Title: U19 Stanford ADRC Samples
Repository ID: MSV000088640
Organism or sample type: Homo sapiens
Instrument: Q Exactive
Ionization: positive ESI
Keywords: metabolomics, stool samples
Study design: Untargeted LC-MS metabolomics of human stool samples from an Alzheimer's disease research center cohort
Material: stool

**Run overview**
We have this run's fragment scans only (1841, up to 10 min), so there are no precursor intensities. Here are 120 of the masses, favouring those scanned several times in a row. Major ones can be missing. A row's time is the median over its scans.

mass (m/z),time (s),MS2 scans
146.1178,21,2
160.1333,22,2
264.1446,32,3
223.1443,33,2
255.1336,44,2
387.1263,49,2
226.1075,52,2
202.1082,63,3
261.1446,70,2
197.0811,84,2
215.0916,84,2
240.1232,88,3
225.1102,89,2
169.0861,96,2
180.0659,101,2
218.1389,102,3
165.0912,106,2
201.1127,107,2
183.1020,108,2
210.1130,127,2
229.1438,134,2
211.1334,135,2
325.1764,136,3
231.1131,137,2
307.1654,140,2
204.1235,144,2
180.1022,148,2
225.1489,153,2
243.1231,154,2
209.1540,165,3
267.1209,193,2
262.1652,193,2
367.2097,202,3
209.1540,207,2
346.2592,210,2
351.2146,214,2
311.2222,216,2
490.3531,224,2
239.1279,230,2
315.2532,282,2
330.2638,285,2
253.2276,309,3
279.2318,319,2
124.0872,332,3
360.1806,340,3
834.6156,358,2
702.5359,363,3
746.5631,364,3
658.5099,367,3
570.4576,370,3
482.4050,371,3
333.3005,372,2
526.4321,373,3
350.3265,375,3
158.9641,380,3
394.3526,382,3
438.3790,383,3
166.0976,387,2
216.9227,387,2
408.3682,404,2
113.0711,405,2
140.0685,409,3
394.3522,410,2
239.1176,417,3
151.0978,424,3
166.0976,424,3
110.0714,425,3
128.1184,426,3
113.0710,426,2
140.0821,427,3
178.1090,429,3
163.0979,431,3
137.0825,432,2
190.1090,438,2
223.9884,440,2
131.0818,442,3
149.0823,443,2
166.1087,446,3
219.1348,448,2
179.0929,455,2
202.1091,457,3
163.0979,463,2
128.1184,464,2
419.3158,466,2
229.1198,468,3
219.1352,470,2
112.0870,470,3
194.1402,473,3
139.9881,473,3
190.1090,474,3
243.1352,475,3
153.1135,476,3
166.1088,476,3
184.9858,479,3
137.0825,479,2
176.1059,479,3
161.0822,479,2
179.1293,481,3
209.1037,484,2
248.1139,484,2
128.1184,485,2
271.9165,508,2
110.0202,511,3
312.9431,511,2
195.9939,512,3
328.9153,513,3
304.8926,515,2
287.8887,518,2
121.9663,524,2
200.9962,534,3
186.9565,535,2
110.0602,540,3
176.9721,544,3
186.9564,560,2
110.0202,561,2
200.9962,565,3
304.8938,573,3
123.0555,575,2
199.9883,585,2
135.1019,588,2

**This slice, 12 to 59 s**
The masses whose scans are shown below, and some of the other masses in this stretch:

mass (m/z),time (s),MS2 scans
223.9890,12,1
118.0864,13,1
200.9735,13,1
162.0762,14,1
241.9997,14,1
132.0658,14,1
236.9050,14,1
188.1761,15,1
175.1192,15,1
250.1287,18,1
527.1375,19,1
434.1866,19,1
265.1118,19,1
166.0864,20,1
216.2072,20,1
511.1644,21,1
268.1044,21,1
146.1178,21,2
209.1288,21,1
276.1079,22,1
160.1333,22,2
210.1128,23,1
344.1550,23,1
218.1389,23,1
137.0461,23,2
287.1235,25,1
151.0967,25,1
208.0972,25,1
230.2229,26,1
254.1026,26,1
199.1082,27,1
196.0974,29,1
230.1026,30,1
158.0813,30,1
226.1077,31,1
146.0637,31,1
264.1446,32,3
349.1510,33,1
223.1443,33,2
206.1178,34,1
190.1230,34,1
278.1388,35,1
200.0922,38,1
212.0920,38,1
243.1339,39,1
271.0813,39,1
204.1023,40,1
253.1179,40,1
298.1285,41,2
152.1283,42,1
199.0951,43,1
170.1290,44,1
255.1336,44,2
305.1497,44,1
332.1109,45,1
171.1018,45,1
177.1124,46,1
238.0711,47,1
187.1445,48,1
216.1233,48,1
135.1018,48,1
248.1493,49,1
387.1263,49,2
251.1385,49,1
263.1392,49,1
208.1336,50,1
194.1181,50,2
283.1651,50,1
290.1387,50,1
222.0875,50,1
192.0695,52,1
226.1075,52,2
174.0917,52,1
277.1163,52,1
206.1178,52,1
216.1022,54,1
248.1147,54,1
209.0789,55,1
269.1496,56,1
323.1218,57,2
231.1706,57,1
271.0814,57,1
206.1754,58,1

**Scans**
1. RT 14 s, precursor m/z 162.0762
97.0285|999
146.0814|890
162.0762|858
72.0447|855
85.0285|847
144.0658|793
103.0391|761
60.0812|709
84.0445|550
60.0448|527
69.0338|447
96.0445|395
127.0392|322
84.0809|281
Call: The ion is C6H12NO4+.
Peak formulas, by exact mass: 60.0448 C2H6NO+; 60.0812 C3H10N+; 69.0338 C4H5O+; 72.0447 C3H6NO+; 84.0445 C4H6NO+; 84.0809 C5H10N+; 85.0285 C4H5O2+; 96.0445 C5H6NO+; 97.0285 C5H5O2+; 103.0391 C4H7O3+; 127.0392 C6H7O3+; 144.0658 C6H10NO3+; 162.0762 C6H12NO4+ precursor

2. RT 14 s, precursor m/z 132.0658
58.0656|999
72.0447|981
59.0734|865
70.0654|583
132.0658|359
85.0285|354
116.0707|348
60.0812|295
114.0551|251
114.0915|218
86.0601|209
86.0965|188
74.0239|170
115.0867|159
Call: The ion is C5H10NO3+.
Peak formulas, by exact mass: 58.0656 C3H8N+; 60.0812 C3H10N+; 70.0654 C4H8N+; 72.0447 C3H6NO+; 74.0239 C2H4NO2+; 85.0285 C4H5O2+; 86.0601 C4H8NO+; 114.0551 C5H8NO2+; 132.0658 C5H10NO3+ precursor

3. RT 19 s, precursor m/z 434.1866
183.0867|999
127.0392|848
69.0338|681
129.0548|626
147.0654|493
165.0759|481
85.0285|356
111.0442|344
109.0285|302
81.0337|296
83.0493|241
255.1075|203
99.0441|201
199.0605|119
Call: Ion C15H32NO13+, likely [M+NH4]+ of C15H28O13; structure open.
Peak formulas, by exact mass: 69.0338 C4H5O+; 81.0337 C5H5O+; 83.0493 C5H7O+; 85.0285 C4H5O2+; 99.0441 C5H7O2+; 109.0285 C6H5O2+; 111.0442 C6H7O2+; 127.0392 C6H7O3+; 129.0548 C6H9O3+; 147.0654 C6H11O4+; 165.0759 C6H13O5+; 183.0867 C6H15O6+; 199.0605 C9H11O5+; 255.1075 C9H19O8+

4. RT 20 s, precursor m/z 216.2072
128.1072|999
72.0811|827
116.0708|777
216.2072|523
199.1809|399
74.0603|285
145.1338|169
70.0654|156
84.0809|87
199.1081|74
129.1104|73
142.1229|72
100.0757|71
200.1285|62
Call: Ion C11H26N3O+, likely [M+H]+ of C11H25N3O; structure open.
Peak formulas, by exact mass: 70.0654 C4H8N+; 72.0811 C4H10N+; 74.0603 C3H8NO+; 84.0809 C5H10N+; 100.0757 C5H10NO+; 128.1072 C7H14NO+; 142.1229 C8H16NO+; 145.1338 C7H17N2O+; 199.1809 C11H23N2O+; 216.2072 C11H26N3O+ precursor

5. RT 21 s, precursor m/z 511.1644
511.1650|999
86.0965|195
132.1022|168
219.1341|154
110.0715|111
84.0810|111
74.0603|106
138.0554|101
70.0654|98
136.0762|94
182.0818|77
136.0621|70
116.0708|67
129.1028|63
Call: Fragments with one fitting formula: 138.0554 C7H8NO2+, 136.0762 C8H10NO+, 136.0621 C5H6N5+, 132.1022 C6H14NO2+, 129.1028 C6H13N2O+, 116.0708 C5H10NO2+, 110.0715 C5H8N3+, 86.0965 C5H12N+, 84.0810 C5H10N+, 74.0603 C3H8NO+, 70.0654 C4H8N+. Ranked ion formulas (unconfirmed): C25H27N4O6S+ 0.08.

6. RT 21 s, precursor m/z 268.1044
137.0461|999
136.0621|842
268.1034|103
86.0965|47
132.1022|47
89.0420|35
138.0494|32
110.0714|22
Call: Likely Adenosine, Nc1ncnc2c1ncn2C1OC(CO)C(O)C1O (C10H13N5O4, [M+H]+). Likely class: Purine nucleosides.
Candidates for C10H13N5O4 [M+H]+, with the chance of each: Adenosine, Nc1ncnc2c1ncn2C1OC(CO)C(O)C1O 0.78; other 0.22
Peak formulas, by exact mass: 136.0621 C5H6N5+ protonated adenine; 137.0461 C5H5N4O+; 268.1034 C10H14N5O4+ precursor

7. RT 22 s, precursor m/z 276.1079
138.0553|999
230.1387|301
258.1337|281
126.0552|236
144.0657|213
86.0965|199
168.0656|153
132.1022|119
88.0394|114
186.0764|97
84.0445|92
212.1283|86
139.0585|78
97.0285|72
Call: The ion is C11H18NO7+.
Candidates, with the chance of each: CC(O)=NC1C2OCC(O2)C(O)C1OC(C)C(=O)O as [M+H]+ 0.18; N-Acetylmuramic Acid, CC(=O)NC1C(O)OC(CO)C(O)C1OC(C)C(=O)O as [M+H-H2O]+ 0.16; other 0.66
Peak formulas, by exact mass: 84.0445 C4H6NO+; 86.0965 C5H12N+; 88.0394 C3H6NO2+; 97.0285 C5H5O2+; 126.0552 C6H8NO2+; 132.1022 C6H14NO2+; 138.0553 C7H8NO2+; 144.0657 C6H10NO3+; 168.0656 C8H10NO3+; 186.0764 C8H12NO4+

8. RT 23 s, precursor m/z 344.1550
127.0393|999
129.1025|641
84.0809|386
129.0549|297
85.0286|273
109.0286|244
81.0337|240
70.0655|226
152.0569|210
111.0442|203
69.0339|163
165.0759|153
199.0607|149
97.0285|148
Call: The ion is C12H26NO10+.
Peak formulas, by exact mass: 69.0339 C4H5O+; 81.0337 C5H5O+; 85.0286 C4H5O2+; 97.0285 C5H5O2+; 109.0286 C6H5O2+; 111.0442 C6H7O2+; 127.0393 C6H7O3+; 129.0549 C6H9O3+; 165.0759 C6H13O5+; 199.0607 C9H11O5+

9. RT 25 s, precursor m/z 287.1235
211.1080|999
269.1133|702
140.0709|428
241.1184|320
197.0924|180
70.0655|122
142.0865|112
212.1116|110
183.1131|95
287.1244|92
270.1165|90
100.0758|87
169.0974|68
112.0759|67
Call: Ion C12H19N2O6+, likely [M+H]+ of C12H18N2O6; structure open.
Peak formulas, by exact mass: 70.0655 C4H8N+; 100.0758 C5H10NO+; 112.0759 C6H10NO+; 140.0709 C7H10NO2+; 142.0865 C7H12NO2+; 169.0974 C8H13N2O2+; 183.1131 C9H15N2O2+; 197.0924 C9H13N2O3+; 211.1080 C10H15N2O3+; 241.1184 C11H17N2O4+; 269.1133 C12H17N2O5+; 287.1244 C12H19N2O6+ precursor

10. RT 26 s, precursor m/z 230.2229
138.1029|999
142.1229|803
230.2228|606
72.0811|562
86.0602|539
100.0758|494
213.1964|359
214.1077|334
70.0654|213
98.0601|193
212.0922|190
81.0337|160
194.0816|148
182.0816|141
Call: Ion C12H28N3O+, likely [M+H]+ of C12H27N3O; structure open. Likely class: Carboximidic acids and derivatives. A better scan would help confirm this.
Peak formulas, by exact mass: 70.0654 C4H8N+; 72.0811 C4H10N+; 81.0337 C5H5O+; 86.0602 C4H8NO+; 98.0601 C5H8NO+; 100.0758 C5H10NO+; 142.1229 C8H16NO+; 213.1964 C12H25N2O+; 230.2228 C12H28N3O+ precursor

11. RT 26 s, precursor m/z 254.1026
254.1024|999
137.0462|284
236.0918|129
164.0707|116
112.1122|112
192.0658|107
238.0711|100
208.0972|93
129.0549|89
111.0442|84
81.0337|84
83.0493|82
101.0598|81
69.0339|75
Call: The ion is C12H16NO5+. This ion alone may not settle the call.
Peak formulas, by exact mass: 69.0339 C4H5O+; 81.0337 C5H5O+; 83.0493 C5H7O+; 101.0598 C5H9O2+; 111.0442 C6H7O2+; 129.0549 C6H9O3+; 164.0707 C9H10NO2+; 192.0658 C10H10NO3+; 208.0972 C11H14NO3+; 236.0918 C12H14NO4+; 238.0711 C11H12NO5+; 254.1024 C12H16NO5+ precursor

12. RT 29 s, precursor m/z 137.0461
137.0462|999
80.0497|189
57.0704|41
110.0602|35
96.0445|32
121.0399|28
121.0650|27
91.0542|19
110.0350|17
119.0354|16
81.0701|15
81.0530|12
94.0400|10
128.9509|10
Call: Ion C5H5N4O+, likely [M+H]+ of C5H4N4O; structure open.

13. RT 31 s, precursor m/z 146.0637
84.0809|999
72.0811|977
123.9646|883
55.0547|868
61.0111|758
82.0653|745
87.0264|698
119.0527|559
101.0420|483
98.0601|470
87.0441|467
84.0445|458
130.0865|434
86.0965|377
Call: Ion C6H12NOS+, likely [M+H]+ of C6H11NOS; structure open.
Peak formulas, by exact mass: 55.0547 C4H7+; 61.0111 C2H5S+; 72.0811 C4H10N+; 82.0653 C5H8N+; 84.0445 C4H6NO+; 84.0809 C5H10N+; 86.0965 C5H12N+; 87.0264 C4H7S+; 98.0601 C5H8NO+; 101.0420 C5H9S+; 119.0527 C5H11OS+

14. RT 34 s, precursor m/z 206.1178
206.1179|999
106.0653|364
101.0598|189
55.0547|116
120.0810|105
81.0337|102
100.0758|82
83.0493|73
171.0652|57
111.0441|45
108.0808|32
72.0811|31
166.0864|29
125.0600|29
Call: The ion is C12H16NO2+.
Peak formulas, by exact mass: 55.0547 C4H7+; 72.0811 C4H10N+; 81.0337 C5H5O+; 83.0493 C5H7O+; 100.0758 C5H10NO+; 101.0598 C5H9O2+; 106.0653 C7H8N+; 108.0808 C7H10N+; 111.0441 C6H7O2+; 120.0810 C8H10N+; 125.0600 C7H9O2+; 166.0864 C9H12NO2+; 206.1179 C12H16NO2+ precursor

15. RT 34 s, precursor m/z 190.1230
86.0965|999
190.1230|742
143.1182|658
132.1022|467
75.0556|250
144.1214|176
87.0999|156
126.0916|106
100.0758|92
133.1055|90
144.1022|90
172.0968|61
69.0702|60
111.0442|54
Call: Best ion formula, uncertain: C12H16NO+.

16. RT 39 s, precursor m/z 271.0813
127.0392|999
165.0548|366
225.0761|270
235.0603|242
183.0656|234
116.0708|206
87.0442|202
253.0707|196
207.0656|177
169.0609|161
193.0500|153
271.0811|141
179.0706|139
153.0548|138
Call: The ion is C12H15O7+.
Peak formulas, by exact mass: 87.0442 C4H7O2+; 127.0392 C6H7O3+; 153.0548 C8H9O3+; 165.0548 C9H9O3+; 179.0706 C10H11O3+; 183.0656 C9H11O4+; 193.0500 C10H9O4+; 207.0656 C11H11O4+; 225.0761 C11H13O5+; 235.0603 C12H11O5+; 253.0707 C12H13O6+; 271.0811 C12H15O7+ precursor

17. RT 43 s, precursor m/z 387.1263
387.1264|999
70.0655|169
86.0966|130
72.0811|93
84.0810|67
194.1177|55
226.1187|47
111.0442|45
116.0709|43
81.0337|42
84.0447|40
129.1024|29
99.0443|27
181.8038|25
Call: Fragments with one fitting formula: 129.1024 C6H13N2O+, 116.0709 C5H10NO2+, 111.0442 C6H7O2+, 99.0443 C5H7O2+, 86.0966 C5H12N+, 84.0810 C5H10N+, 84.0447 C4H6NO+, 81.0337 C5H5O+, 72.0811 C4H10N+, 70.0655 C4H8N+. Ranked ion formulas (unconfirmed): C13H19N6O8+ 0.20.

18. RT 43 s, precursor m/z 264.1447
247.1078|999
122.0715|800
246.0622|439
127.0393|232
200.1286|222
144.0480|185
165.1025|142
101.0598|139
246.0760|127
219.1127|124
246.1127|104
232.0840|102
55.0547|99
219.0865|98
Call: The ion is C11H22NO6+. A better scan would help confirm this.

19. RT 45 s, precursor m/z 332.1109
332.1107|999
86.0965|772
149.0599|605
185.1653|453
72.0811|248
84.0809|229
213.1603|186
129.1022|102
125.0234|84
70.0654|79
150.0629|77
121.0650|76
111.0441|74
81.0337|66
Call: Best ion formula, uncertain: C15H19NNaO6+. This ion alone may not settle the call.
Peak formulas, by exact mass: 70.0654 C4H8N+; 72.0811 C4H10N+; 81.0337 C5H5O+; 84.0809 C5H10N+; 86.0965 C5H12N+; 111.0441 C6H7O2+; 121.0650 C8H9O+; 125.0234 C6H5O3+; 149.0599 C9H9O2+; 332.1107 C15H19NNaO6+ precursor

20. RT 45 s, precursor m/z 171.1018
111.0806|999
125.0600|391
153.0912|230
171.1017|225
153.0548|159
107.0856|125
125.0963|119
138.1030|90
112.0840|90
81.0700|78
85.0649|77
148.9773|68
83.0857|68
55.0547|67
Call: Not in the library, but it fragments like 6-[(2Z)-pent-2-en-1-yl]oxan-2-one (CCC=CCC1CCCC(=O)O1) offset by +1.9793 = +O -CH2. 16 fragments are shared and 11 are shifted. So [M+H]+ of C9H14O3. The link is tentative.
Peak formulas, by exact mass: 55.0547 C4H7+; 81.0700 C6H9+; 83.0857 C6H11+; 85.0649 C5H9O+; 107.0856 C8H11+; 111.0806 C7H11O+; 125.0600 C7H9O2+; 125.0963 C8H13O+; 153.0912 C9H13O2+; 171.1017 C9H15O3+ precursor

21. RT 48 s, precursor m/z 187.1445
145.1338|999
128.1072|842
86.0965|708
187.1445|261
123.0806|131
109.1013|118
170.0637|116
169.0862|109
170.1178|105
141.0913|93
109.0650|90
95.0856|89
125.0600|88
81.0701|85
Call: The ion is C9H19N2O2+. Likely class: Carboxylic acids and derivatives.
Peak formulas, by exact mass: 81.0701 C6H9+; 86.0965 C5H12N+; 95.0856 C7H11+; 109.0650 C7H9O+; 109.1013 C8H13+; 123.0806 C8H11O+; 128.1072 C7H14NO+; 141.0913 C8H13O2+; 145.1338 C7H17N2O+; 170.1178 C9H16NO2+; 187.1445 C9H19N2O2+ precursor

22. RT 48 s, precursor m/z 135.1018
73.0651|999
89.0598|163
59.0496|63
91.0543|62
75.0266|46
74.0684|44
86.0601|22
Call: Tentatively 2-(2-Ethoxyethoxy)ethanol, CCOCCOCCO or a related isomer (C6H14O3, [M+H]+). Likely class: Organooxygen compounds.
Candidates for C6H14O3 [M+H]+, with the chance of each: 2-(2-Ethoxyethoxy)ethanol, CCOCCOCCO 0.47; other 0.53
Peak formulas, by exact mass: 59.0496 C3H7O+; 73.0651 C4H9O+; 89.0598 C4H9O2+

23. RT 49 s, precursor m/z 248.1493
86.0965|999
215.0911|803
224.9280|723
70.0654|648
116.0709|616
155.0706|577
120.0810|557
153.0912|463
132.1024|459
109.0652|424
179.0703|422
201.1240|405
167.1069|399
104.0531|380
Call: Best ion formula, uncertain: C11H22NO5+.
Peak formulas, by exact mass: 70.0654 C4H8N+; 86.0965 C5H12N+; 109.0652 C7H9O+; 116.0709 C5H10NO2+; 120.0810 C8H10N+; 132.1024 C6H14NO2+; 153.0912 C9H13O2+; 155.0706 C8H11O3+; 167.1069 C10H15O2+

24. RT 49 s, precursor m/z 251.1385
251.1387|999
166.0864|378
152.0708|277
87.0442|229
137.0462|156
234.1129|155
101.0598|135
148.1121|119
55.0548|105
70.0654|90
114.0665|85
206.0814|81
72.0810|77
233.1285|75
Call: Best ion formula, uncertain: C13H19N2O3+. A better scan would help confirm this.
Peak formulas, by exact mass: 55.0548 C4H7+; 70.0654 C4H8N+; 72.0810 C4H10N+; 87.0442 C4H7O2+; 101.0598 C5H9O2+; 148.1121 C10H14N+; 152.0708 C8H10NO2+; 166.0864 C9H12NO2+; 206.0814 C11H12NO3+; 233.1285 C13H17N2O2+; 234.1129 C13H16NO3+; 251.1387 C13H19N2O3+ precursor

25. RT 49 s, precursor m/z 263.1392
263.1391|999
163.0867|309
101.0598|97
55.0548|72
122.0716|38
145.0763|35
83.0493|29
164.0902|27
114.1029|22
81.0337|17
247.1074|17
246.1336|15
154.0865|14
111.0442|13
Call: Best ion formula, uncertain: C14H19N2O3+.
Peak formulas, by exact mass: 55.0548 C4H7+; 81.0337 C5H5O+; 83.0493 C5H7O+; 101.0598 C5H9O2+; 111.0442 C6H7O2+; 145.0763 C9H9N2+; 154.0865 C8H12NO2+; 163.0867 C9H11N2O+; 247.1074 C13H15N2O3+; 263.1391 C14H19N2O3+ precursor

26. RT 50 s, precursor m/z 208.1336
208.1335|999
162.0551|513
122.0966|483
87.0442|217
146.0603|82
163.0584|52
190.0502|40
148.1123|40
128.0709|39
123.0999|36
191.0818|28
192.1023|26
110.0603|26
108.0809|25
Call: The ion is C12H18NO2+. A better scan would help confirm this.
Candidates for C12H18NO2 [M]+, with the chance of each: 4-(2,4,6-trimethylpyridin-1-ium-1-yl)butanoic acid, Cc1cc(C)[n+](CCCC(=O)O)c(C)c1 0.19; other 0.81
Peak formulas, by exact mass: 87.0442 C4H7O2+; 108.0809 C7H10N+; 110.0603 C6H8NO+; 122.0966 C8H12N+; 128.0709 C6H10NO2+; 146.0603 C9H8NO+; 148.1123 C10H14N+; 192.1023 C11H14NO2+; 208.1335 C12H18NO2+ precursor

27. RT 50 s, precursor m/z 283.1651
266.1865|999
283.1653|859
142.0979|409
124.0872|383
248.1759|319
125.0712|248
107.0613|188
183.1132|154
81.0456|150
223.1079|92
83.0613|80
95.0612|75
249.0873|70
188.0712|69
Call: The ion is C14H23N2O4+. A better scan would help confirm this.

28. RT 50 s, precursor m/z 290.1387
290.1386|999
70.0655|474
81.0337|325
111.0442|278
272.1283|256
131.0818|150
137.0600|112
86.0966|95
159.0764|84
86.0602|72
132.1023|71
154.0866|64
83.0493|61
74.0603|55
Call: Best ion formula, uncertain: C16H20NO4+. A better scan would help confirm this.
Peak formulas, by exact mass: 70.0655 C4H8N+; 74.0603 C3H8NO+; 81.0337 C5H5O+; 83.0493 C5H7O+; 86.0602 C4H8NO+; 86.0966 C5H12N+; 111.0442 C6H7O2+; 132.1023 C6H14NO2+; 137.0600 C8H9O2+; 154.0866 C8H12NO2+; 272.1283 C16H18NO3+; 290.1386 C16H20NO4+ precursor

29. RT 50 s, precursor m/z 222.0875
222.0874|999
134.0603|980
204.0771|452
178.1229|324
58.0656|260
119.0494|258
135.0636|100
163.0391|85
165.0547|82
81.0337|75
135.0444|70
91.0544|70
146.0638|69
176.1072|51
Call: Ion C10H12N3O3+, likely [M+H]+ of C10H11N3O3; structure open.
Peak formulas, by exact mass: 58.0656 C3H8N+; 81.0337 C5H5O+; 91.0544 C7H7+; 119.0494 C8H7O+; 134.0603 C8H8NO+; 135.0444 C8H7O2+; 163.0391 C9H7O3+; 165.0547 C9H9O3+; 204.0771 C10H10N3O2+; 222.0874 C10H12N3O3+ precursor

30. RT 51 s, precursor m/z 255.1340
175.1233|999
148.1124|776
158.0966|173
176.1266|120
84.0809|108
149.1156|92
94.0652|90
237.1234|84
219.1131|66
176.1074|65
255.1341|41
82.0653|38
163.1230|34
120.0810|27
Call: Tentatively pyrraline, NC(CCCCn1c(C=O)ccc1CO)C(=O)O (C12H18N2O4, [M+H]+). Likely class: Carboxylic acids and derivatives.
Candidates for C12H18N2O4 [M+H]+, with the chance of each: pyrraline, NC(CCCCn1c(C=O)ccc1CO)C(=O)O 0.70; NC(CCCCc1cc(CO)[nH]c1C=O)C(=O)O 0.04; other 0.26
Peak formulas, by exact mass: 84.0809 C5H10N+; 94.0652 C6H8N+; 148.1124 C10H14N+; 158.0966 C11H12N+; 175.1233 C11H15N2+; 176.1074 C11H14NO+; 219.1131 C12H15N2O2+; 237.1234 C12H17N2O3+; 255.1341 C12H19N2O4+ precursor

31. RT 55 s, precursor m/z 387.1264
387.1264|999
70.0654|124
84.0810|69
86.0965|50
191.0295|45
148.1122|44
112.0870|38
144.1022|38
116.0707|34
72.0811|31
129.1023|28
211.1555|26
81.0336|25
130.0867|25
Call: Fragments with one fitting formula: 148.1122 C10H14N+, 144.1022 C7H14NO2+, 130.0867 C6H12NO2+, 129.1023 C6H13N2O+, 116.0707 C5H10NO2+, 112.0870 C5H10N3+, 86.0965 C5H12N+, 84.0810 C5H10N+, 81.0336 C5H5O+, 72.0811 C4H10N+, 70.0654 C4H8N+. Ranked ion formulas (unconfirmed): C13H19N6O8+ 0.38.

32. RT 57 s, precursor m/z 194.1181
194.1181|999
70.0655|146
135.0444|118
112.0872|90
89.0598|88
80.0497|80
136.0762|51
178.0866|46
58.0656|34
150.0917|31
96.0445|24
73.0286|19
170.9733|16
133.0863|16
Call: Best ion formula, uncertain: C11H16NO2+.
Candidates for C11H16NO2 [M]+, with the chance of each: 6-pyridin-1-ium-1-ylhexanoic acid, O=C(O)CCCCC[n+]1ccccc1 0.10; other 0.90
Peak formulas, by exact mass: 58.0656 C3H8N+; 70.0655 C4H8N+; 73.0286 C3H5O2+; 80.0497 C5H6N+; 96.0445 C5H6NO+; 135.0444 C8H7O2+; 136.0762 C8H10NO+; 150.0917 C9H12NO+; 178.0866 C10H12NO2+; 194.1181 C11H16NO2+ precursor

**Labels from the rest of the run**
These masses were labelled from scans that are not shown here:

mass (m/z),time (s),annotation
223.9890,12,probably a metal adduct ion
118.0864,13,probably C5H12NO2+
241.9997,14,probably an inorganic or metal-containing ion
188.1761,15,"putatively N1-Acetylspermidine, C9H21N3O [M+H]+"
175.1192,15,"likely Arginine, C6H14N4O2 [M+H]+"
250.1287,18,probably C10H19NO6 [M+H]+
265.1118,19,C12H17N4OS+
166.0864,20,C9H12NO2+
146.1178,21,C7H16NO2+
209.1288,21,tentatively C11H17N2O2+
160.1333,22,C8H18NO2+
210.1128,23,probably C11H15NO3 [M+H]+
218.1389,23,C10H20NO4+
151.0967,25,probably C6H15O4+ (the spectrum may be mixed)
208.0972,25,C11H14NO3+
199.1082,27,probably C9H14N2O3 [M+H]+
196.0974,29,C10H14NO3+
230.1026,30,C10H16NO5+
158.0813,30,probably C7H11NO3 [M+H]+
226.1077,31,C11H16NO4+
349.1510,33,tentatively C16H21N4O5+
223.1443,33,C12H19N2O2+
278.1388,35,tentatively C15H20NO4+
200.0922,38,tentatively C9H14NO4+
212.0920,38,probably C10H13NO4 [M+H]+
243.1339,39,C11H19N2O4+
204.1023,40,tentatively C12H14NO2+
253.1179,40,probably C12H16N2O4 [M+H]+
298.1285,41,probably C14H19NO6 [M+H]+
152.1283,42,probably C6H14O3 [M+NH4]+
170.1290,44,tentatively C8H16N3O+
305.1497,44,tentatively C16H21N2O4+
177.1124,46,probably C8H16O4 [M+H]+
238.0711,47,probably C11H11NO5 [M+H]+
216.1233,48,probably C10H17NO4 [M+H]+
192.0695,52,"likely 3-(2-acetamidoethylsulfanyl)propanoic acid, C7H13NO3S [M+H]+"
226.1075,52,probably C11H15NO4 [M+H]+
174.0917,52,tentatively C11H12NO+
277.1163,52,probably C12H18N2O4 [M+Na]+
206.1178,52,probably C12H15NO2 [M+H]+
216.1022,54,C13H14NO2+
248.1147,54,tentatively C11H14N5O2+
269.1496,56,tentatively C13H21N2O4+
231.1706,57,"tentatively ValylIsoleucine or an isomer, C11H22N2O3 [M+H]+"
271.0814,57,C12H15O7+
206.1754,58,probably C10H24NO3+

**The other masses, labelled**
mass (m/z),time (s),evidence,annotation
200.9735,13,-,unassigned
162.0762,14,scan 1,C6H12NO4+
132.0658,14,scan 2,C5H10NO3+
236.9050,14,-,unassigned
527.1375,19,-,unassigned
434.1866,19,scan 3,probably C15H28O13 [M+NH4]+
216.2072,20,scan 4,probably C11H25N3O [M+H]+
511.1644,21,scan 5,unassigned
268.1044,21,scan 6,"likely Adenosine, C10H13N5O4 [M+H]+"
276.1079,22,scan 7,C11H18NO7+
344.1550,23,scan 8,C12H26NO10+
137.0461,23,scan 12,probably C5H4N4O [M+H]+
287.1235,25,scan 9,probably C12H18N2O6 [M+H]+
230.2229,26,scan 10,probably C12H27N3O [M+H]+
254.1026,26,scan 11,probably C12H16NO5+
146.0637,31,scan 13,probably C6H11NOS [M+H]+
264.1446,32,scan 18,probably C11H22NO6+
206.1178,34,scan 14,C12H16NO2+
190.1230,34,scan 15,tentatively C12H16NO+
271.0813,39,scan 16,C12H15O7+
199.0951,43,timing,probably [M+Na]+ of the molecule that gives 177.1124 (C8H16O4)
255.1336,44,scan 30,"tentatively pyrraline, C12H18N2O4 [M+H]+"
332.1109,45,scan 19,tentatively C15H19NNaO6+
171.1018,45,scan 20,probably C9H14O3 [M+H]+
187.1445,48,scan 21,C9H19N2O2+
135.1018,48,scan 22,"tentatively 2-(2-Ethoxyethoxy)ethanol or an isomer, C6H14O3 [M+H]+, usually a lab contaminant"
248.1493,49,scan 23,tentatively C11H22NO5+
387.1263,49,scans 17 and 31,unassigned
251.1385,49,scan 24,tentatively C13H19N2O3+
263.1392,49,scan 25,tentatively C14H19N2O3+
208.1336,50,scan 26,probably C12H18NO2+
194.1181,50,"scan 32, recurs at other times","tentatively C11H16NO2+ (perhaps background, or a peak's tail)"
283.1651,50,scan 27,probably C14H23N2O4+
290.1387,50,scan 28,tentatively C16H20NO4+
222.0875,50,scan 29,probably C10H11N3O3 [M+H]+
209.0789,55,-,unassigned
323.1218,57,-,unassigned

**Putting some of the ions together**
- At 46 s, 2 masses probably come from one molecule, C8H16O4: 177.1124 [M+H]+ and 199.0951 [M+Na]+.